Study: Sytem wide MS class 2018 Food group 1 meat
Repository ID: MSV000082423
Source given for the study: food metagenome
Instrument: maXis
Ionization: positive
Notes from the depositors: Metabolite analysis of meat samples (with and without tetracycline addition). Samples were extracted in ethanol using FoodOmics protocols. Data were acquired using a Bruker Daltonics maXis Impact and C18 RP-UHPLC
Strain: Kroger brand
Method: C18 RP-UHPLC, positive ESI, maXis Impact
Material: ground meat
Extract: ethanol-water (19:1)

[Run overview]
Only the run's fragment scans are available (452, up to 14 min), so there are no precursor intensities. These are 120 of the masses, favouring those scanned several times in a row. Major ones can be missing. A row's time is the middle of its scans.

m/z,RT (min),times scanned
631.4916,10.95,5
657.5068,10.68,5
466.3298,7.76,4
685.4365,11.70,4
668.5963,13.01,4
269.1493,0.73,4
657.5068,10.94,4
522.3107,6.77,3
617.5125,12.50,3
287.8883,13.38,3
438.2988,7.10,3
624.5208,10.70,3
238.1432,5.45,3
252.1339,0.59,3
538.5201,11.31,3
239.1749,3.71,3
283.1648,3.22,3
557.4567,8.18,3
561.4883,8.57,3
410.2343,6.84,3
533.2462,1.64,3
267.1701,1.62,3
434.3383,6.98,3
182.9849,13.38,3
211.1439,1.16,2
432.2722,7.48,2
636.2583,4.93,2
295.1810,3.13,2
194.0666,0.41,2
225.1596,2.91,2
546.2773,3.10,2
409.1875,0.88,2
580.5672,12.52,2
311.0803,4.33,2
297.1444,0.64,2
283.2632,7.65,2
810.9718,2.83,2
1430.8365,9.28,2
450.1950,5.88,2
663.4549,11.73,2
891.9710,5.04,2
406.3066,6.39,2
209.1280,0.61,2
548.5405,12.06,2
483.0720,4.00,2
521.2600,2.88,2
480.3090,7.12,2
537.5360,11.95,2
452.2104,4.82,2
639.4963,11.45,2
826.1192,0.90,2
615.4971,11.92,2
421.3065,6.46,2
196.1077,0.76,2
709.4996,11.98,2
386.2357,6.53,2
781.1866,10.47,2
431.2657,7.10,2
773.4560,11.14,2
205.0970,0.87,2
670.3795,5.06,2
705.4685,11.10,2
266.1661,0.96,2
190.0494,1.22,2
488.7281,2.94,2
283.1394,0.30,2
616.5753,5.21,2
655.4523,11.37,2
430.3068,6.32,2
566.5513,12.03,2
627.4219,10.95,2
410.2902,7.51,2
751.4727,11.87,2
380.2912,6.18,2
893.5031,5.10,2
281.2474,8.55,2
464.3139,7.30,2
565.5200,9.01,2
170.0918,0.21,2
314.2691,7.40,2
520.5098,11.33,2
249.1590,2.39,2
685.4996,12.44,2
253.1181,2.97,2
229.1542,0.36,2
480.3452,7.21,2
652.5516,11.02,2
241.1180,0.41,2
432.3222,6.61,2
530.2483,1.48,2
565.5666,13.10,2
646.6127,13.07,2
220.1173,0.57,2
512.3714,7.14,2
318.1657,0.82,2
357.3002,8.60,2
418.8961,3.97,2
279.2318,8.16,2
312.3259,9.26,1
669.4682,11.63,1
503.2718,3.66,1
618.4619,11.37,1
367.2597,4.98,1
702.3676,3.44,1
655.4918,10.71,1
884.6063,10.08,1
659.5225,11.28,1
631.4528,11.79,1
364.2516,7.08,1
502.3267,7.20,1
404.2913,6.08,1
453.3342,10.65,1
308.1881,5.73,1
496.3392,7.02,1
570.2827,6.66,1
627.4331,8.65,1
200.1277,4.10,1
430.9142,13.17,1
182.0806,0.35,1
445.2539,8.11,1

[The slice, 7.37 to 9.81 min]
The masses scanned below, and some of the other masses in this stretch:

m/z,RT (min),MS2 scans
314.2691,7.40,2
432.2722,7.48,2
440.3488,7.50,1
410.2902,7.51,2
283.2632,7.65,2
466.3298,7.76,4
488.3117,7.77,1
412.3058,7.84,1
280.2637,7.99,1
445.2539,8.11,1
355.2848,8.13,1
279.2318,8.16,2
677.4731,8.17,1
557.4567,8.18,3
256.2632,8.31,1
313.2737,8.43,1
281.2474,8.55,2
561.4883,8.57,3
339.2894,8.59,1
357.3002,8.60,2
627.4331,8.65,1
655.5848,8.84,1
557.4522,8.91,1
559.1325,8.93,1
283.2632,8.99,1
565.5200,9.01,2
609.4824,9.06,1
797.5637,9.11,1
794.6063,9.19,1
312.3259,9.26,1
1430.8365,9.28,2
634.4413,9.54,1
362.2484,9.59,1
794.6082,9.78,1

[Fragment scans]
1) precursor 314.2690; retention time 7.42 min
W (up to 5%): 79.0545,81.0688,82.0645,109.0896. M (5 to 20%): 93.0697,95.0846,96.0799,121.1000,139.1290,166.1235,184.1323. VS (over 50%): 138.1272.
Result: C18H36NO3+; most likely C18H35NO3 as [M+H]+. No structure assigned.
Structure candidates for C18H35NO3 [M+H]+, most likely first:
- 10-(octylamino)-10-oxodecanoic acid, CCCCCCCCNC(=O)CCCCCCCCC(=O)O: 18%
- something else: 82%
Peaks:
- 81.0688 C6H9+
- 82.0645 C5H8N+
- 93.0697 C7H9+
- 95.0846 C7H11+
- 96.0799 C6H10N+
- 121.1000 C9H13+
- 138.1272 C9H16N+
- 184.1323 C10H18NO2+

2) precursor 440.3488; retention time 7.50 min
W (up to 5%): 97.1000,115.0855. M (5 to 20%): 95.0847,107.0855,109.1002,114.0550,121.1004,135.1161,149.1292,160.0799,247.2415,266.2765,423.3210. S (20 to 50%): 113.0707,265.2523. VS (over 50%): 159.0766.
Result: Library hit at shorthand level: FA 18:1 amide of citrulline | C24H45N3O4 | [M+H]+.
Peaks:
- 95.0847 C7H11+
- 97.1000 C7H13+
- 107.0855 C8H11+
- 109.1002 C8H13+
- 113.0707 C5H9N2O+
- 114.0550 C5H8NO2+
- 115.0855 C5H11N2O+
- 121.1004 C9H13+
- 135.1161 C10H15+
- 159.0766 C6H11N2O3+
- 247.2415 C18H31+
- 265.2523 C18H33O+
- 423.3210 C24H43N2O4+ (NH3 lost)

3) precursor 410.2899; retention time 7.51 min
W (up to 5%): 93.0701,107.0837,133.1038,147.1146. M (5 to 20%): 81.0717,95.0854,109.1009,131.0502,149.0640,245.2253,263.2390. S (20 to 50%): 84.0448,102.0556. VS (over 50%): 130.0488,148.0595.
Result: C23H40NO5+; most likely C23H39NO5 as [M+H]+. No structure assigned. Class: Carboxylic acids and derivatives.
Peaks:
- 84.0448 C4H6NO+
- 95.0854 C7H11+
- 102.0556 C4H8NO2+
- 109.1009 C8H13+
- 130.0488 C5H8NO3+
- 148.0595 C5H10NO4+
- 245.2253 C18H29+

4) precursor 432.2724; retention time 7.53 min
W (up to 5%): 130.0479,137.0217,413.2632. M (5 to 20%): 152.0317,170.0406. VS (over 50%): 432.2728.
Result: Elutes with scan 3, and the two masses fit one molecule, C23H39NO5, as [M+H]+ there and [M+Na]+ here. The ion is then C23H39NNaO5+.

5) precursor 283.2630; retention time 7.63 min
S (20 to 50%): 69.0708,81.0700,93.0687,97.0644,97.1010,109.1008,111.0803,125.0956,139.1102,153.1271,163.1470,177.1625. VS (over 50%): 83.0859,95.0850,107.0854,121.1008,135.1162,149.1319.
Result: C18H35O2+; most likely C18H34O2 as [M+H]+. No structure assigned. Class: Fatty Acyls.
Peaks:
- 81.0700 C6H9+
- 83.0859 C6H11+
- 93.0687 C7H9+
- 95.0850 C7H11+
- 97.0644 C6H9O+
- 97.1010 C7H13+
- 107.0854 C8H11+
- 109.1008 C8H13+
- 111.0803 C7H11O+
- 121.1008 C9H13+
- 125.0956 C8H13O+
- 135.1162 C10H15+
- 149.1319 C11H17+
- 153.1271 C10H17O+

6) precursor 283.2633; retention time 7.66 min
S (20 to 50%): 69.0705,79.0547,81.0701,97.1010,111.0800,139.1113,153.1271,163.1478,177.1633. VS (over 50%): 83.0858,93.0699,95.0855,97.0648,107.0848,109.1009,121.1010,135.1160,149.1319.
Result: Composition C18H35O2+; not identified further. Class: Fatty Acyls.
Peaks:
- 69.0705 C5H9+
- 79.0547 C6H7+
- 81.0701 C6H9+
- 83.0858 C6H11+
- 93.0699 C7H9+
- 95.0855 C7H11+
- 97.0648 C6H9O+
- 97.1010 C7H13+
- 107.0848 C8H11+
- 109.1009 C8H13+
- 111.0800 C7H11O+
- 121.1010 C9H13+
- 135.1160 C10H15+
- 139.1113 C9H15O+
- 149.1319 C11H17+
- 153.1271 C10H17O+

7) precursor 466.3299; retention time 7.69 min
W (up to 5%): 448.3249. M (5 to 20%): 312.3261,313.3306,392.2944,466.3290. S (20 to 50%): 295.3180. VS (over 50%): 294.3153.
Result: Tentatively the lipid LPE O-18:1 (C23H48NO6P, [M+H]+). Another ion of the same compound would help confirm this.
Peaks:
- 294.3153 C20H40N+
- 312.3261 C20H42NO+
- 466.3290 precursor

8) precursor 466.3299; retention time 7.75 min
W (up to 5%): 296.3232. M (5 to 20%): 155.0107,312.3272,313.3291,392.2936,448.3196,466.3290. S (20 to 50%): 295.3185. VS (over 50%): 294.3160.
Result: Composition C23H49NO6P+; not identified further.

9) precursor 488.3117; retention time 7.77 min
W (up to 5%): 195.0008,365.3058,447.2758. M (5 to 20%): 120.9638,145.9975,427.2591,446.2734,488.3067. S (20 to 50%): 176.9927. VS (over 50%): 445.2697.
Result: Appears at about the same time as scan 7, and together they fit one molecule, C23H48NO6P, as [M+H]+ there and [M+Na]+ here. Likely the lipid LPE O-18:1 (C23H48NO6P, [M+Na]+).
Peaks:
- 145.9975 C2H6NNaO3P+
- 176.9927 C3H7NaO5P+
- 427.2591 C21H41NaO5P+ (C2H7NO lost)
- 445.2697 C21H43NaO6P+ (C2H5N lost)
- 488.3067 precursor

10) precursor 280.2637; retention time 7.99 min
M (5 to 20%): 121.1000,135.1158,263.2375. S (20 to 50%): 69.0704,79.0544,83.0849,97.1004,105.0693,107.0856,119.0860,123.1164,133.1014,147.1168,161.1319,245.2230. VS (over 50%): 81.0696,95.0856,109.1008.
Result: Likely the lipid FA 18:2 amide (C18H33NO, [M+H]+).
Peaks:
- 69.0704 C5H9+
- 79.0544 C6H7+
- 81.0696 C6H9+
- 83.0849 C6H11+
- 95.0856 C7H11+
- 97.1004 C7H13+
- 105.0693 C8H9+
- 107.0856 C8H11+
- 109.1008 C8H13+
- 119.0860 C9H11+
- 121.1000 C9H13+
- 123.1164 C9H15+
- 133.1014 C10H13+
- 135.1158 C10H15+
- 147.1168 C11H15+

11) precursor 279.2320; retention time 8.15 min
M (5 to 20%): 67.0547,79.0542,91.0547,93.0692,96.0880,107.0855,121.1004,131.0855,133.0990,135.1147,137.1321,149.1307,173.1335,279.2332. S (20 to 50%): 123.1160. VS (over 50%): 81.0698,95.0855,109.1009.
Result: Composition C18H31O2+; not identified further. Class: Fatty Acyls.
Peaks:
- 67.0547 C5H7+
- 79.0542 C6H7+
- 81.0698 C6H9+
- 91.0547 C7H7+
- 93.0692 C7H9+
- 95.0855 C7H11+
- 107.0855 C8H11+
- 109.1009 C8H13+
- 121.1004 C9H13+
- 123.1160 C9H15+
- 131.0855 C10H11+
- 137.1321 C10H17+
- 279.2332 precursor

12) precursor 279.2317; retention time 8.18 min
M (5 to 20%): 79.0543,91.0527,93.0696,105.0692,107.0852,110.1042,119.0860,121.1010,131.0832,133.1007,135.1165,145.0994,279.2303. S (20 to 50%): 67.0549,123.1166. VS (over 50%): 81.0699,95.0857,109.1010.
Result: Likely the lipid FA 18:3 (C18H30O2, [M+H]+).
Peaks:
- 67.0549 C5H7+
- 79.0543 C6H7+
- 81.0699 C6H9+
- 93.0696 C7H9+
- 95.0857 C7H11+
- 105.0692 C8H9+
- 107.0852 C8H11+
- 109.1010 C8H13+
- 119.0860 C9H11+
- 121.1010 C9H13+
- 123.1166 C9H15+
- 133.1007 C10H13+
- 135.1165 C10H15+
- 279.2303 precursor

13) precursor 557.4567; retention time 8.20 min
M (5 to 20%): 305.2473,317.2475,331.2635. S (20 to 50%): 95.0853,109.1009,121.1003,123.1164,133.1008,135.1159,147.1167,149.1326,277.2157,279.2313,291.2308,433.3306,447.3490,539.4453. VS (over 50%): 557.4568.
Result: Elutes with scan 12, and together they fit one molecule, C18H30O2, as [M+H]+ there and [2M+H]+ here. The ion is then C36H61O4+.
Peaks:
- 95.0853 C7H11+
- 109.1009 C8H13+
- 121.1003 C9H13+
- 123.1164 C9H15+
- 133.1008 C10H13+
- 135.1159 C10H15+
- 147.1167 C11H15+
- 149.1326 C11H17+
- 277.2157 C18H29O2+
- 279.2313 C18H31O2+
- 291.2308 C19H31O2+
- 305.2473 C20H33O2+
- 317.2475 C21H33O2+
- 331.2635 C22H35O2+
- 433.3306 C27H45O4+
- 539.4453 C36H59O3+ (H2O lost)
- 557.4568 precursor

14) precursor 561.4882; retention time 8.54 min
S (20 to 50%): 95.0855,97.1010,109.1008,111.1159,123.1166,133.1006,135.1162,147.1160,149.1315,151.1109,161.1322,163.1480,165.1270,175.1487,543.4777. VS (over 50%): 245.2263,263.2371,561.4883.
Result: Composition C36H65O4+; not identified further. Class: Fatty Acyls.
Peaks:
- 95.0855 C7H11+
- 97.1010 C7H13+
- 109.1008 C8H13+
- 111.1159 C8H15+
- 123.1166 C9H15+
- 133.1006 C10H13+
- 135.1162 C10H15+
- 147.1160 C11H15+
- 149.1315 C11H17+
- 151.1109 C10H15O+
- 161.1322 C12H17+
- 163.1480 C12H19+
- 165.1270 C11H17O+
- 175.1487 C13H19+
- 245.2263 C18H29+
- 263.2371 C18H31O+
- 543.4777 C36H63O3+ (H2O lost)
- 561.4883 precursor

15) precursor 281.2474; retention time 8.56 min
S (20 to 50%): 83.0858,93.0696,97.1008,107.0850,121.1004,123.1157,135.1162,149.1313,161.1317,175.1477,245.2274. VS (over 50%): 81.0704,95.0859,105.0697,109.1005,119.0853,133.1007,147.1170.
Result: Composition C18H33O2+; not identified further. Class: Fatty Acyls.
Peaks:
- 81.0704 C6H9+
- 83.0858 C6H11+
- 93.0696 C7H9+
- 95.0859 C7H11+
- 97.1008 C7H13+
- 105.0697 C8H9+
- 107.0850 C8H11+
- 109.1005 C8H13+
- 119.0853 C9H11+
- 121.1004 C9H13+
- 123.1157 C9H15+
- 133.1007 C10H13+
- 135.1162 C10H15+
- 147.1170 C11H15+
- 149.1313 C11H17+

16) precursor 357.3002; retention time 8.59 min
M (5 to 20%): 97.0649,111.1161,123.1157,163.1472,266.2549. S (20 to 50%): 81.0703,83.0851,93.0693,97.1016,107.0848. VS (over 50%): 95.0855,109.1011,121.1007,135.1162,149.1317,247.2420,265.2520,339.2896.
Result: Lipid MG 18:1 (C21H40O4, [M+H]+), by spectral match.
Peaks:
- 81.0703 C6H9+
- 83.0851 C6H11+
- 93.0693 C7H9+
- 95.0855 C7H11+
- 97.0649 C6H9O+
- 97.1016 C7H13+
- 107.0848 C8H11+
- 109.1011 C8H13+
- 111.1161 C8H15+
- 121.1007 C9H13+
- 123.1157 C9H15+
- 135.1162 C10H15+
- 149.1317 C11H17+
- 163.1472 C12H19+
- 247.2420 C18H31+
- 265.2520 C18H33O+ (C3H8O3 lost)
- 339.2896 C21H39O3+ (H2O lost)

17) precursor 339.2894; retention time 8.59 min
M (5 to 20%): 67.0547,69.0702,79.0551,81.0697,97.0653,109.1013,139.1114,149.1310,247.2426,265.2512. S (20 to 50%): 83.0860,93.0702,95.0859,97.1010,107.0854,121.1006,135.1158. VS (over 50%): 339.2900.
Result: Appears at about the same time as scan 16, and the two masses fit one molecule, C21H40O4, as [M+H]+ there and [M+H-H2O]+ here. The ion is then C21H39O3+.
Peaks:
- 67.0547 C5H7+
- 69.0702 C5H9+
- 81.0697 C6H9+
- 83.0860 C6H11+
- 93.0702 C7H9+
- 95.0859 C7H11+
- 97.0653 C6H9O+
- 97.1010 C7H13+
- 107.0854 C8H11+
- 109.1013 C8H13+
- 121.1006 C9H13+
- 135.1158 C10H15+
- 139.1114 C9H15O+
- 265.2512 C18H33O+ (C3H6O2 lost)
- 339.2900 precursor

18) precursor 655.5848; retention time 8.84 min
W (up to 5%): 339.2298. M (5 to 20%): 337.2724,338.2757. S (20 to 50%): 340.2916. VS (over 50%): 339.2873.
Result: Composition C38H80NaO6+; not identified further.

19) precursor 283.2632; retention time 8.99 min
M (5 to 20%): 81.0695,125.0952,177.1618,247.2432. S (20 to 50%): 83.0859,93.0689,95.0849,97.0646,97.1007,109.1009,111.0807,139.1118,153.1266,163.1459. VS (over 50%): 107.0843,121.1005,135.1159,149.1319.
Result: C18H35O2+; most likely C18H34O2 as [M+H]+. No structure assigned.
Peaks:
- 81.0695 C6H9+
- 83.0859 C6H11+
- 93.0689 C7H9+
- 95.0849 C7H11+
- 97.0646 C6H9O+
- 97.1007 C7H13+
- 107.0843 C8H11+
- 109.1009 C8H13+
- 111.0807 C7H11O+
- 121.1005 C9H13+
- 125.0952 C8H13O+
- 135.1159 C10H15+
- 139.1118 C9H15O+
- 149.1319 C11H17+
- 153.1266 C10H17O+

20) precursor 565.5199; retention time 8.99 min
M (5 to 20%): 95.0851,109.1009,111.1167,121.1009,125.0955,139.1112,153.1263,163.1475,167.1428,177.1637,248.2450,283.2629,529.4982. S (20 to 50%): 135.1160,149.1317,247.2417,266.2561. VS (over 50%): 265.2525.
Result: Comes out with scan 19, and together they fit one molecule, C18H34O2, as [M+H]+ there and [2M+H]+ here. The ion is then C36H69O4+.
Peaks:
- 95.0851 C7H11+
- 109.1009 C8H13+
- 111.1167 C8H15+
- 121.1009 C9H13+
- 125.0955 C8H13O+
- 135.1160 C10H15+
- 139.1112 C9H15O+
- 149.1317 C11H17+
- 153.1263 C10H17O+
- 163.1475 C12H19+
- 167.1428 C11H19O+
- 177.1637 C13H21+
- 247.2417 C18H31+
- 265.2525 C18H33O+
- 283.2629 C18H35O2+
- 529.4982 C36H65O2+ (2 H2O lost)

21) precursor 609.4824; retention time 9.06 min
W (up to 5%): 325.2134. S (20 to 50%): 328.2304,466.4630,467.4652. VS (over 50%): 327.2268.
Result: Ranked ion formulas (unconfirmed): C37H70O2PS+, score 0.10. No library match.

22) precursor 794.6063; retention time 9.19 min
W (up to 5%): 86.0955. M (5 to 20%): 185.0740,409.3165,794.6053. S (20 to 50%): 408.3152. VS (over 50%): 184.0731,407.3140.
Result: ether phosphatidylcholine; PC O-38:5; C46H84NO7P; [M+H]+.
Peaks:
- 86.0955 C5H12N+
- 184.0731 C5H15NO4P+
- 407.3140 C25H43O4+
- 794.6053 precursor

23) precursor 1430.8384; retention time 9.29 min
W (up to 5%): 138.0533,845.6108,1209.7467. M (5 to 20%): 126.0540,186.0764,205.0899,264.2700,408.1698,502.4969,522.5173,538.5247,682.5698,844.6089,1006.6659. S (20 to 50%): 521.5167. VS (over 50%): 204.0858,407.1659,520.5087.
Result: C68H124N3O28+; most likely C68H123N3O28 as [M+H]+. No structure assigned. Class: Sphingolipids.
Structure candidates for C68H123N3O28 [M+H]+, most likely first:
- Forssman d18:1/16:0, CCCCCCCCCCCCCC=CC(O)C(COC1OC(CO)C(OC2OC(CO)C(OC3OC(CO)C(O)C(OC4OC(CO)C(O)C(OC5OC(CO)C(O)C(O)C5NC(C)=O)C4NC(C)=O)C3O)C(O)C2O)C(O)C1O)NC(=O)CCCCCCCCCCCCCCC: 19%
- i-Forssman d18:1/16:0, CCCCCCCCCCCCCC=CC(O)C(COC1OC(CO)C(OC2OC(CO)C(O)C(OC3OC(CO)C(O)C(OC4OC(CO)C(O)C(OC5OC(CO)C(O)C(O)C5NC(C)=O)C4NC(C)=O)C3O)C2O)C(O)C1O)NC(=O)CCCCCCCCCCCCCCC: 17%
- CCCCCCCCCCCCCC=CC(O)C(COC1OC(CO)C(OC2OC(CO)C(OC3OC(CO)C(O)C(OC4OC(COC5OC(CO)C(O)C(O)C5NC(C)=O)C(O)C(O)C4NC(C)=O)C3O)C(O)C2O)C(O)C1O)NC(=O)CCCCCCCCCCCCCCC: 4%
- something else: 60%
Peaks:
- 126.0540 C6H8NO2+
- 186.0764 C8H12NO4+
- 204.0858 C8H14NO5+
- 407.1659 C16H27N2O10+
- 502.4969 C34H64NO+
- 1006.6659 C52H96NO17+

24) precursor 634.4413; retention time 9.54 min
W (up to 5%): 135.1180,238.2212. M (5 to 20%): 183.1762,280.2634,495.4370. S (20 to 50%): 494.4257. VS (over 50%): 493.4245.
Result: [M+H]+ of PE 28:1, C33H64NO8P (rule-based lipid annotation).
Peaks:
- 280.2634 C18H34NO+
- 493.4245 C31H57O4+

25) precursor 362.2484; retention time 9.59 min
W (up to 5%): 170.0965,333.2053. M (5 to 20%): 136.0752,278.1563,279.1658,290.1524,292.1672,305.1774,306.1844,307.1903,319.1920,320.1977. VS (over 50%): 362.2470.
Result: Neutral losses: C4H8 to 306.1844. Small ions: 170.0965 C12H12N+, 136.0752 C8H10NO+. No confident formula. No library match.

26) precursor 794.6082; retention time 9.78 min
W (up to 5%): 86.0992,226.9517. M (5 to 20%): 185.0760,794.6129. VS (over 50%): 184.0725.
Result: C46H85NO7P+; most likely C46H84NO7P as [M+H]+. No structure assigned. Class: Glycerophospholipids.
Peaks:
- 184.0725 C5H15NO4P+
- 794.6129 precursor

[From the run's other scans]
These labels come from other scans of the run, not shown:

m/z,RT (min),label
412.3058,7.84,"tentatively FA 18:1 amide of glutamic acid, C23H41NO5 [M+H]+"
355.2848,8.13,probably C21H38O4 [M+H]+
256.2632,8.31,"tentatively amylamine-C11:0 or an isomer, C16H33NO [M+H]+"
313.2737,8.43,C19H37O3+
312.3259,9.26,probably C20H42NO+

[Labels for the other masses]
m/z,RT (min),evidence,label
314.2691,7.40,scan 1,probably C18H35NO3 [M+H]+
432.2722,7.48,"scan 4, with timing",probably [M+Na]+ of the molecule that gives 410.2902 (C23H39NO5)
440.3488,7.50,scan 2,"putatively FA 18:1 amide of citrulline, C24H45N3O4 [M+H]+"
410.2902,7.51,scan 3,probably C23H39NO5 [M+H]+
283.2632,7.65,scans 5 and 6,probably C18H34O2 [M+H]+
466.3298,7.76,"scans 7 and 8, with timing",probably [M+H]+ of the molecule that gives 488.3117 (likely LPE O-18:1)
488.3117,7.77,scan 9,"likely LPE O-18:1, C23H48NO6P [M+Na]+"
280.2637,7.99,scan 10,"likely FA 18:2 amide, C18H33NO [M+H]+"
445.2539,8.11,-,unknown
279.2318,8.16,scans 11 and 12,"likely FA 18:3, C18H30O2 [M+H]+"
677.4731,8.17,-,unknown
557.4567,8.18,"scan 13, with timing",probably [2M+H]+ of the molecule that gives 279.2318 (likely FA 18:3)
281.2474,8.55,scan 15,C18H33O2+
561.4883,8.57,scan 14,C36H65O4+
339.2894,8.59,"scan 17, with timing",probably [M+H-H2O]+ of the molecule that gives 357.3002 (putatively MG 18:1)
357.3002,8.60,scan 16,"putatively MG 18:1, C21H40O4 [M+H]+"
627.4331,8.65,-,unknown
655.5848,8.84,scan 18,C38H80NaO6+
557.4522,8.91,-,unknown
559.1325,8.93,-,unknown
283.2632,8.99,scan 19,probably C18H34O2 [M+H]+
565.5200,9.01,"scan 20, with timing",probably [2M+H]+ of the molecule that gives 283.2632 (C18H34O2)
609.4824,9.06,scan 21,unknown
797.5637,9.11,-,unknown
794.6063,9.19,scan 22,"PC O-38:5, C46H84NO7P [M+H]+"
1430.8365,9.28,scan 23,probably C68H123N3O28 [M+H]+
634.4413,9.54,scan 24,"PE 28:1, C33H64NO8P [M+H]+"
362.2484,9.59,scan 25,unknown
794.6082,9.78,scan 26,probably C46H84NO7P [M+H]+

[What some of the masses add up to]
- At 7.51 min, 2 masses probably come from one molecule, C23H39NO5: 410.2902 [M+H]+ and 432.2722 [M+Na]+.
- At 7.77 min, 2 masses probably come from one molecule, likely LPE O-18:1 (C23H48NO6P): 488.3117 [M+Na]+ and 466.3298 [M+H]+.
- At 8.16 min, 2 masses probably come from one molecule, likely FA 18:3 (C18H30O2): 279.2318 [M+H]+ and 557.4567 [2M+H]+.
- At 8.60 min, 2 masses probably come from one molecule, putatively MG 18:1 (C21H40O4): 357.3002 [M+H]+ and 339.2894 [M+H-H2O]+.
- At 8.99 min, 2 masses probably come from one molecule, C18H34O2: 283.2632 [M+H]+ and 565.5200 [2M+H]+.